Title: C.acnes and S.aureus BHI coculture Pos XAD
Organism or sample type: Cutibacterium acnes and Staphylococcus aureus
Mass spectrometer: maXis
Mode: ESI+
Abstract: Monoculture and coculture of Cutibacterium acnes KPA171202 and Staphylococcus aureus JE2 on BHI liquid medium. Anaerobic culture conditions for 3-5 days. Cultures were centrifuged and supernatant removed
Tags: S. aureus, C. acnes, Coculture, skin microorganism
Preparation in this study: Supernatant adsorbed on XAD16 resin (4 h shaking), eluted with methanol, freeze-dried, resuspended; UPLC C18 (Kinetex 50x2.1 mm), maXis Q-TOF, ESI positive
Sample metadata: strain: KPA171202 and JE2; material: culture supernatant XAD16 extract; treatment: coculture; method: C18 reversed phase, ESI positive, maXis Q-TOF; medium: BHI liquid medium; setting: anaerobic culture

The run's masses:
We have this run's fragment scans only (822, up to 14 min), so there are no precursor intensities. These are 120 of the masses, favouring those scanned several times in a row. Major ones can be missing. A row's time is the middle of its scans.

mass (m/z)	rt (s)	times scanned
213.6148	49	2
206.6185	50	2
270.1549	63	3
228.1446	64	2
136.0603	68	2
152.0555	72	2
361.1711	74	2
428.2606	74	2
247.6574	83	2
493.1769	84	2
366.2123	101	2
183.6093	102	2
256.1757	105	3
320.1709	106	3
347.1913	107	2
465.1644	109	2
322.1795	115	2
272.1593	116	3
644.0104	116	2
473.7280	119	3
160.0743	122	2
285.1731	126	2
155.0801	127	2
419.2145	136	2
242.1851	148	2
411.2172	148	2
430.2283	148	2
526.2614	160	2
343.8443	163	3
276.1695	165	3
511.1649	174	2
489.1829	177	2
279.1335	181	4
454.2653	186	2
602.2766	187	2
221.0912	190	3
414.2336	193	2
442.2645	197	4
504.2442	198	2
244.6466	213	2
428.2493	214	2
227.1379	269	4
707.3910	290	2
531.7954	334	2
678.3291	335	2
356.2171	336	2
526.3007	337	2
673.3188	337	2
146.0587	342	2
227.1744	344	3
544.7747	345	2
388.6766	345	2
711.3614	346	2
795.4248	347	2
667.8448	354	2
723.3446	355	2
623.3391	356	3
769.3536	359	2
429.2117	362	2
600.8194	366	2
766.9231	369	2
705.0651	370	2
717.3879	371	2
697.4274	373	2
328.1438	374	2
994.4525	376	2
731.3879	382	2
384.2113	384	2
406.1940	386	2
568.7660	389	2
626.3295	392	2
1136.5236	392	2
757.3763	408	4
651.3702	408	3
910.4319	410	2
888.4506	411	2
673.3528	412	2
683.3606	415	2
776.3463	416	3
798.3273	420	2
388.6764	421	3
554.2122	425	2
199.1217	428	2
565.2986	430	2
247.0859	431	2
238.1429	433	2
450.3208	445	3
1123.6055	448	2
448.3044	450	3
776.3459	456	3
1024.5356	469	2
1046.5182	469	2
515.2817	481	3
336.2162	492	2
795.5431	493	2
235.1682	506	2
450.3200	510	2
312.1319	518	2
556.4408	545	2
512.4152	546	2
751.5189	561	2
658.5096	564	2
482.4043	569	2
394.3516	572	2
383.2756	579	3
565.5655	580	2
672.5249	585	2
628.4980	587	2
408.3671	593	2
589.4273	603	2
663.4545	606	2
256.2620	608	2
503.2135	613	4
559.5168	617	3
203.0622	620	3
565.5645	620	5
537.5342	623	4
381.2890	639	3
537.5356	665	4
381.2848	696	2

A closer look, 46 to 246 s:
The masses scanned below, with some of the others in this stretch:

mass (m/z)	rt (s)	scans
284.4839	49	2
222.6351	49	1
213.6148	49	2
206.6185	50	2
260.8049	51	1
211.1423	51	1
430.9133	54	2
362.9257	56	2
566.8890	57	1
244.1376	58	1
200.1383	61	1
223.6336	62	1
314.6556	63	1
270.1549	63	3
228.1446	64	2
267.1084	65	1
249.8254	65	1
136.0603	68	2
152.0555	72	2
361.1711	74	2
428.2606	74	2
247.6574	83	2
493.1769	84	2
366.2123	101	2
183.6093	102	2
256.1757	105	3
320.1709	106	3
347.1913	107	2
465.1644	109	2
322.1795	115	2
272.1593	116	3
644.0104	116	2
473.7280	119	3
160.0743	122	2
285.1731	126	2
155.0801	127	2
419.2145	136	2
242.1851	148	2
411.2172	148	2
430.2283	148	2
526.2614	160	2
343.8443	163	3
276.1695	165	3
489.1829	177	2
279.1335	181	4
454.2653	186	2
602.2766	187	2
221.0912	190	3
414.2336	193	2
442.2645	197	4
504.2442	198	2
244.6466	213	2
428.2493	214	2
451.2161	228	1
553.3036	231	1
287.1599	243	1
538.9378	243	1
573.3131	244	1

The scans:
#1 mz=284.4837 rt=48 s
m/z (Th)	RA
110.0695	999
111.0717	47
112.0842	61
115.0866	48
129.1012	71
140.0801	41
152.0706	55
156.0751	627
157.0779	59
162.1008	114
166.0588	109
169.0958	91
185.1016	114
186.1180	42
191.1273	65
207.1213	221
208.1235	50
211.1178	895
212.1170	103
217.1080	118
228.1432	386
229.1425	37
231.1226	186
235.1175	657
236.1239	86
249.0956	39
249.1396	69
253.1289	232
No formula scored well. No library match.

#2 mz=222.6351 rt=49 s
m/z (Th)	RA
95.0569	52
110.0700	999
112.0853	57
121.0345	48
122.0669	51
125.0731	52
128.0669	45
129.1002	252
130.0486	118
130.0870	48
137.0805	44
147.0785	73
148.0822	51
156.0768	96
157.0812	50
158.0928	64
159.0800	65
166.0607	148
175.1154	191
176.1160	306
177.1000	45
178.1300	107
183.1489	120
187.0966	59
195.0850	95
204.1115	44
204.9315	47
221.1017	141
No formula scored well. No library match.

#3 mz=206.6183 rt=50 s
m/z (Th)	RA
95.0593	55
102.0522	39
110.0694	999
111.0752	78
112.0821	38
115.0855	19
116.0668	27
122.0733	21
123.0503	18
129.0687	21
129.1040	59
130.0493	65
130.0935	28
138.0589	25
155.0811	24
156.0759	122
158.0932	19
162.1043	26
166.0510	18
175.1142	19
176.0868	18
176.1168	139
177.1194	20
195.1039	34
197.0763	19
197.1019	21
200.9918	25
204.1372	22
No formula scored well. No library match.

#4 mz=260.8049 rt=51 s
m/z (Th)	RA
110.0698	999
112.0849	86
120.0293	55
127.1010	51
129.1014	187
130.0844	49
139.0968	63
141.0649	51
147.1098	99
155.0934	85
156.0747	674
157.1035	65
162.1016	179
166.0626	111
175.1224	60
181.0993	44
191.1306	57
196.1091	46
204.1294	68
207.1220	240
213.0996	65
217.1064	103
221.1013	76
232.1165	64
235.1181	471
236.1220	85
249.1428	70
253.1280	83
No formula scored well. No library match.

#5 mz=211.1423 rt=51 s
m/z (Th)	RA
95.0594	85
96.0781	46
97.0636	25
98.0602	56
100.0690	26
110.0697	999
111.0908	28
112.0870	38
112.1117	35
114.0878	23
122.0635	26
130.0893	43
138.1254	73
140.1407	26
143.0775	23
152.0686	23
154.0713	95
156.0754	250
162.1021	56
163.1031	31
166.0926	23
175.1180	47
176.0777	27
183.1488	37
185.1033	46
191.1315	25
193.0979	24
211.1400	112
Ion formula C11H19N2O2+; adduct and structure open. This scan alone may not settle the call. Some main peaks are unassigned, so the spectrum may be mixed.

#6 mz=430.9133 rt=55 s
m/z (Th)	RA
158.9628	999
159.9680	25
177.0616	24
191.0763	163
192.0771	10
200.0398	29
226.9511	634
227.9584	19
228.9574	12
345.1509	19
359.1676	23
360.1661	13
Reads as salt cluster ion.

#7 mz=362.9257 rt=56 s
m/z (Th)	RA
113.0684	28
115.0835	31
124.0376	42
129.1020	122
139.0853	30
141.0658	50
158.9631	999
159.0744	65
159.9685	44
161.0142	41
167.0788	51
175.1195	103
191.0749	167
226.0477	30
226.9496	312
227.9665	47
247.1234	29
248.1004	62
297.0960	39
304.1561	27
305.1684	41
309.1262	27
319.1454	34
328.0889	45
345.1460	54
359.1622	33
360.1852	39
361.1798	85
Best ion formula, uncertain: C11H6Cl3N4O2S+.
Assigned peaks: 124.0376 C6H6NO2+
Possible structures for C11H5Cl3N4O2S [M+H]+ (probability): 20% 2,6-dichloro-9-(2-chlorophenyl)sulfonylpurine, O=S(=O)(c1ccccc1Cl)n1cnc2c(Cl)nc(Cl)nc21; 80% none of these

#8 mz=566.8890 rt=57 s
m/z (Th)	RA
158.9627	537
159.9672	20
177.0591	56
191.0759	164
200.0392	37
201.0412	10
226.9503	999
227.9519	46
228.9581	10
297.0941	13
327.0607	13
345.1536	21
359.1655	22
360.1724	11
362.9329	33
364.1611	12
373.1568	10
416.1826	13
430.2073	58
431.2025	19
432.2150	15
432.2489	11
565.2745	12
Reads as salt cluster ion. This scan alone may not settle the call.

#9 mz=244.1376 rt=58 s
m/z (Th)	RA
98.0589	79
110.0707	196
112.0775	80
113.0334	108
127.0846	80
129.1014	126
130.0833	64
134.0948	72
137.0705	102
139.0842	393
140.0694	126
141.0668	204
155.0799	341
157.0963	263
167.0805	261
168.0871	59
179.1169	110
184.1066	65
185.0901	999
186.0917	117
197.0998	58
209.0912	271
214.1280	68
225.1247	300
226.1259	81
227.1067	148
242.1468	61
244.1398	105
By mass alone: 167.0805 C8H11N2O2+, 157.0963 C7H13N2O2+, 129.1014 C6H13N2O+, 113.0334 C4H5N2O2+. No formula scored well. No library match.

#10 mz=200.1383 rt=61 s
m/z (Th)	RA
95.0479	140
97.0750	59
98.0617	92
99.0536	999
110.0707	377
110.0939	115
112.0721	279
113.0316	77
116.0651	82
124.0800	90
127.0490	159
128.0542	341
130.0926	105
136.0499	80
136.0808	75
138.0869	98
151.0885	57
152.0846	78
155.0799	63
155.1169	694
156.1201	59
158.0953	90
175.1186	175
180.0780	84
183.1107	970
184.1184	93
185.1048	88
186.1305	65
Best ion formula, uncertain: C9H18N3O2+. This spectrum alone may not be enough to confirm it.
Assigned peaks: 183.1107 C9H15N2O2+; 155.1169 C8H15N2O+; 155.0799 C7H11N2O2+; 127.0490 C5H7N2O2+; 110.0707 C5H8N3+; 99.0536 C4H7N2O+; 97.0750 C5H9N2+; 95.0479 C6H7O+
Possible structures for C9H17N3O2 [M+H]+ (probability): 28% 3-(4-aminobutyl)-6-methylpiperazine-2,5-dione, CC1NC(=O)C(CCCCN)NC1=O; 72% none of these

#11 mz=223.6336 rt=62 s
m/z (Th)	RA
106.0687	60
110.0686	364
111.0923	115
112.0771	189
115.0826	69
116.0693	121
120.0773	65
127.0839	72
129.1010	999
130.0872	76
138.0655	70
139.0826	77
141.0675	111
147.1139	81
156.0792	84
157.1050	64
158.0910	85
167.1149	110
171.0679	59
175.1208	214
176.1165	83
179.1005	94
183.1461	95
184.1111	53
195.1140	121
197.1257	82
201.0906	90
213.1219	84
No formula scored well. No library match.

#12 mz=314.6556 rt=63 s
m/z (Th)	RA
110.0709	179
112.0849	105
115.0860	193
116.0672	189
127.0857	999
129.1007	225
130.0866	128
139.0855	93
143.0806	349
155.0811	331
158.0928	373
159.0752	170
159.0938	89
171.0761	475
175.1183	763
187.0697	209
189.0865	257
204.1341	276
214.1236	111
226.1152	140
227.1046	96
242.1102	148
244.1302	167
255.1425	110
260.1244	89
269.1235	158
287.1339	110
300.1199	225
No formula scored well. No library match.

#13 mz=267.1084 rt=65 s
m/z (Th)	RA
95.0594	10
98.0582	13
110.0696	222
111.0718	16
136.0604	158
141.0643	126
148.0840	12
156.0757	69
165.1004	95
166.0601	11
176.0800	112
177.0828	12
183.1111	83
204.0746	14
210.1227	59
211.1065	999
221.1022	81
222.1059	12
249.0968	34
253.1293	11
Likely formula C11H14N4O4 ([M+H]+, ion C11H15N4O4+). Likely class: Carboxylic acids and derivatives.
Assigned peaks: 221.1022 C10H13N4O2+; 211.1065 C10H15N2O3+; 183.1111 C9H15N2O2+; 176.0800 C9H10N3O+; 165.1004 C9H13N2O+; 156.0757 C6H10N3O2+; 141.0643 C6H9N2O2+; 110.0696 C5H8N3+
Possible structures for C11H14N4O4 [M+H]+ (probability): 22% O=C1CCC(C(=O)NC(Cc2cnc[nH]2)C(=O)O)N1; 78% none of these

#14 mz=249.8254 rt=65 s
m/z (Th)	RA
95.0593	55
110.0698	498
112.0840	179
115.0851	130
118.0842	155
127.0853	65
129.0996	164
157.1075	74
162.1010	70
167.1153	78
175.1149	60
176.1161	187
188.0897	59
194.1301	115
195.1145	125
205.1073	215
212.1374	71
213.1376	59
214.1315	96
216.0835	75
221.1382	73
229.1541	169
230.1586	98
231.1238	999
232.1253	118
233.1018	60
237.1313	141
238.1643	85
No formula scored well. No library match.

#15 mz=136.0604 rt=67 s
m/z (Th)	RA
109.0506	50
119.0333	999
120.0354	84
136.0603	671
Best ion formula, uncertain: C4H10NO4+. Possibly formed in the source.
Assigned peaks: 136.0603 precursor; 119.0333 C4H7O4+

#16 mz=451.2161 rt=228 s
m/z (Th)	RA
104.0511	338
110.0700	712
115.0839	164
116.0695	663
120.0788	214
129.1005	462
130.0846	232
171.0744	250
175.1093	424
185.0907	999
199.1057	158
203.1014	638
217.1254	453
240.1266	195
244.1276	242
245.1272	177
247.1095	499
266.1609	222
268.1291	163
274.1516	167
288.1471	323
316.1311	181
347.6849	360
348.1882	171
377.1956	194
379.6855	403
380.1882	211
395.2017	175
By mass alone: 171.0744 C7H11N2O3+, 116.0695 C5H10NO2+, 110.0700 C5H8N3+. No formula scored well. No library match.

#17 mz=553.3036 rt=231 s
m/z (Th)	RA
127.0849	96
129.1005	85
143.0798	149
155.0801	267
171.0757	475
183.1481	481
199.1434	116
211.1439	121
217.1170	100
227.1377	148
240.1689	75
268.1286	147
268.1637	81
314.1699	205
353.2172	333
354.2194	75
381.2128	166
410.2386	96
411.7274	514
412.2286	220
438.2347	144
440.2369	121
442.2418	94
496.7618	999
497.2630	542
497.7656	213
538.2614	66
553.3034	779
By mass alone: 155.0801 C7H11N2O2+, 143.0798 C6H11N2O2+. No formula scored well. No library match.

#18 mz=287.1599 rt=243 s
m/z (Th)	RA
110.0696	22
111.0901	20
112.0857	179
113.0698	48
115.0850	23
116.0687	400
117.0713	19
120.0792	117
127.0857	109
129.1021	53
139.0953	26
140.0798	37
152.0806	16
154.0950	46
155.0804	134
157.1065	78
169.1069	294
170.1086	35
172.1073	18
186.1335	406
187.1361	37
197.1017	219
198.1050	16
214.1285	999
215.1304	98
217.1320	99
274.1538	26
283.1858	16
By mass alone: 169.1069 C7H13N4O+, 157.1065 C6H13N4O+, 155.0804 C7H11N2O2+, 127.0857 C6H11N2O+, 120.0792 C8H10N+, 112.0857 C5H10N3+. No formula scored well. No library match.

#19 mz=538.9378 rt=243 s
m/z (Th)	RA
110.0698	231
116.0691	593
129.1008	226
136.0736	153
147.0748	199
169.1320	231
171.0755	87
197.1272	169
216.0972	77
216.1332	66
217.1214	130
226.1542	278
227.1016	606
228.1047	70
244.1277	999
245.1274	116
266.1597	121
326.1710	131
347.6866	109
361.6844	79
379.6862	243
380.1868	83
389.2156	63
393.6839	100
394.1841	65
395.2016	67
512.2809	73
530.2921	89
By mass alone: 169.1320 C9H17N2O+, 147.0748 C5H11N2O3+, 116.0691 C5H10NO2+, 110.0698 C5H8N3+. No formula scored well. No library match.

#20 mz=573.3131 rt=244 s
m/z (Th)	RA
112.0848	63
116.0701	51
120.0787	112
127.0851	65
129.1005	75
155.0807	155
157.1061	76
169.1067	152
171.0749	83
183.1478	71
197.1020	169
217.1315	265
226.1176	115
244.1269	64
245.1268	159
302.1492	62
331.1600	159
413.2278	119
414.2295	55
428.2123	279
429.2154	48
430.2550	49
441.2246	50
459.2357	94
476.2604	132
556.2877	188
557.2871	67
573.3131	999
By mass alone: 171.0749 C7H11N2O3+, 169.1067 C7H13N4O+, 155.0807 C7H11N2O2+, 116.0701 C5H10NO2+. No formula scored well. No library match.

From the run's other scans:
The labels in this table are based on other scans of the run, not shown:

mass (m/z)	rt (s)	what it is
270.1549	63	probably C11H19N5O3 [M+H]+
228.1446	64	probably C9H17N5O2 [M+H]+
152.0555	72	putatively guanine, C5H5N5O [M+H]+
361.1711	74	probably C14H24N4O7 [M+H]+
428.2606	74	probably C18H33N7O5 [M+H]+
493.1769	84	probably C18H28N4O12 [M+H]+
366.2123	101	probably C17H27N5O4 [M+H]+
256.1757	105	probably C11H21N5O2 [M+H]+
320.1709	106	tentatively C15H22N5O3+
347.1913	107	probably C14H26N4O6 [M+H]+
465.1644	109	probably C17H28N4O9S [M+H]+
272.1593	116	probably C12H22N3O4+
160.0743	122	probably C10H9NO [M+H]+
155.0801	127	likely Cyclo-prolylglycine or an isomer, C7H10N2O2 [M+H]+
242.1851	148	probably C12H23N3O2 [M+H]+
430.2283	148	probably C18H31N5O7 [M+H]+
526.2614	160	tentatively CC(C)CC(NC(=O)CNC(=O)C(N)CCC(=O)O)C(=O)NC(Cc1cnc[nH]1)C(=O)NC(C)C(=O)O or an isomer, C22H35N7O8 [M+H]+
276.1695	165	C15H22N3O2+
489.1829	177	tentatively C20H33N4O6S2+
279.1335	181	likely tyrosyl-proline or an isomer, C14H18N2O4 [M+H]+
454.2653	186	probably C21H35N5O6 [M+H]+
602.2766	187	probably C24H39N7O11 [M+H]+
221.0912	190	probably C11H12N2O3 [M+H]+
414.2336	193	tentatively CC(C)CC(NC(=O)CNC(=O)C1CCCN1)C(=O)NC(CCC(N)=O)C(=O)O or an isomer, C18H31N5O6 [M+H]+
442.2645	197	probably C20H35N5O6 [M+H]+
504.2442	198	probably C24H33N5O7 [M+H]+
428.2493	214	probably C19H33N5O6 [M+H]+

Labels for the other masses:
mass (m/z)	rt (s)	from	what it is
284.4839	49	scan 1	no label
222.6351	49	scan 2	no label
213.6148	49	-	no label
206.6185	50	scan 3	no label
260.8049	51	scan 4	no label
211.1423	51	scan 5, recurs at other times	probably C11H19N2O2+ (the spectrum may be mixed) (perhaps background, or a peak's tail)
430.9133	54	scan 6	probably a salt cluster ion
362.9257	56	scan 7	tentatively C11H6Cl3N4O2S+
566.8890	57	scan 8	probably a salt cluster ion
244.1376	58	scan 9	no label
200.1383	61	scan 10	tentatively C9H18N3O2+
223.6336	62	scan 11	no label
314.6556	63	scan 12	no label
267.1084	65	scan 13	probably C11H14N4O4 [M+H]+
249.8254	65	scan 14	no label
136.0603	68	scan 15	tentatively C4H10NO4+
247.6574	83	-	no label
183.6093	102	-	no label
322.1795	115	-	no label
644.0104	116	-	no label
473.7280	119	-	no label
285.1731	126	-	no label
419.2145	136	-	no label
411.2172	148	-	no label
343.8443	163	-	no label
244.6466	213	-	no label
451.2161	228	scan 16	no label
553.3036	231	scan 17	no label
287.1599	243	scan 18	no label
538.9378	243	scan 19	no label
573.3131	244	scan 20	no label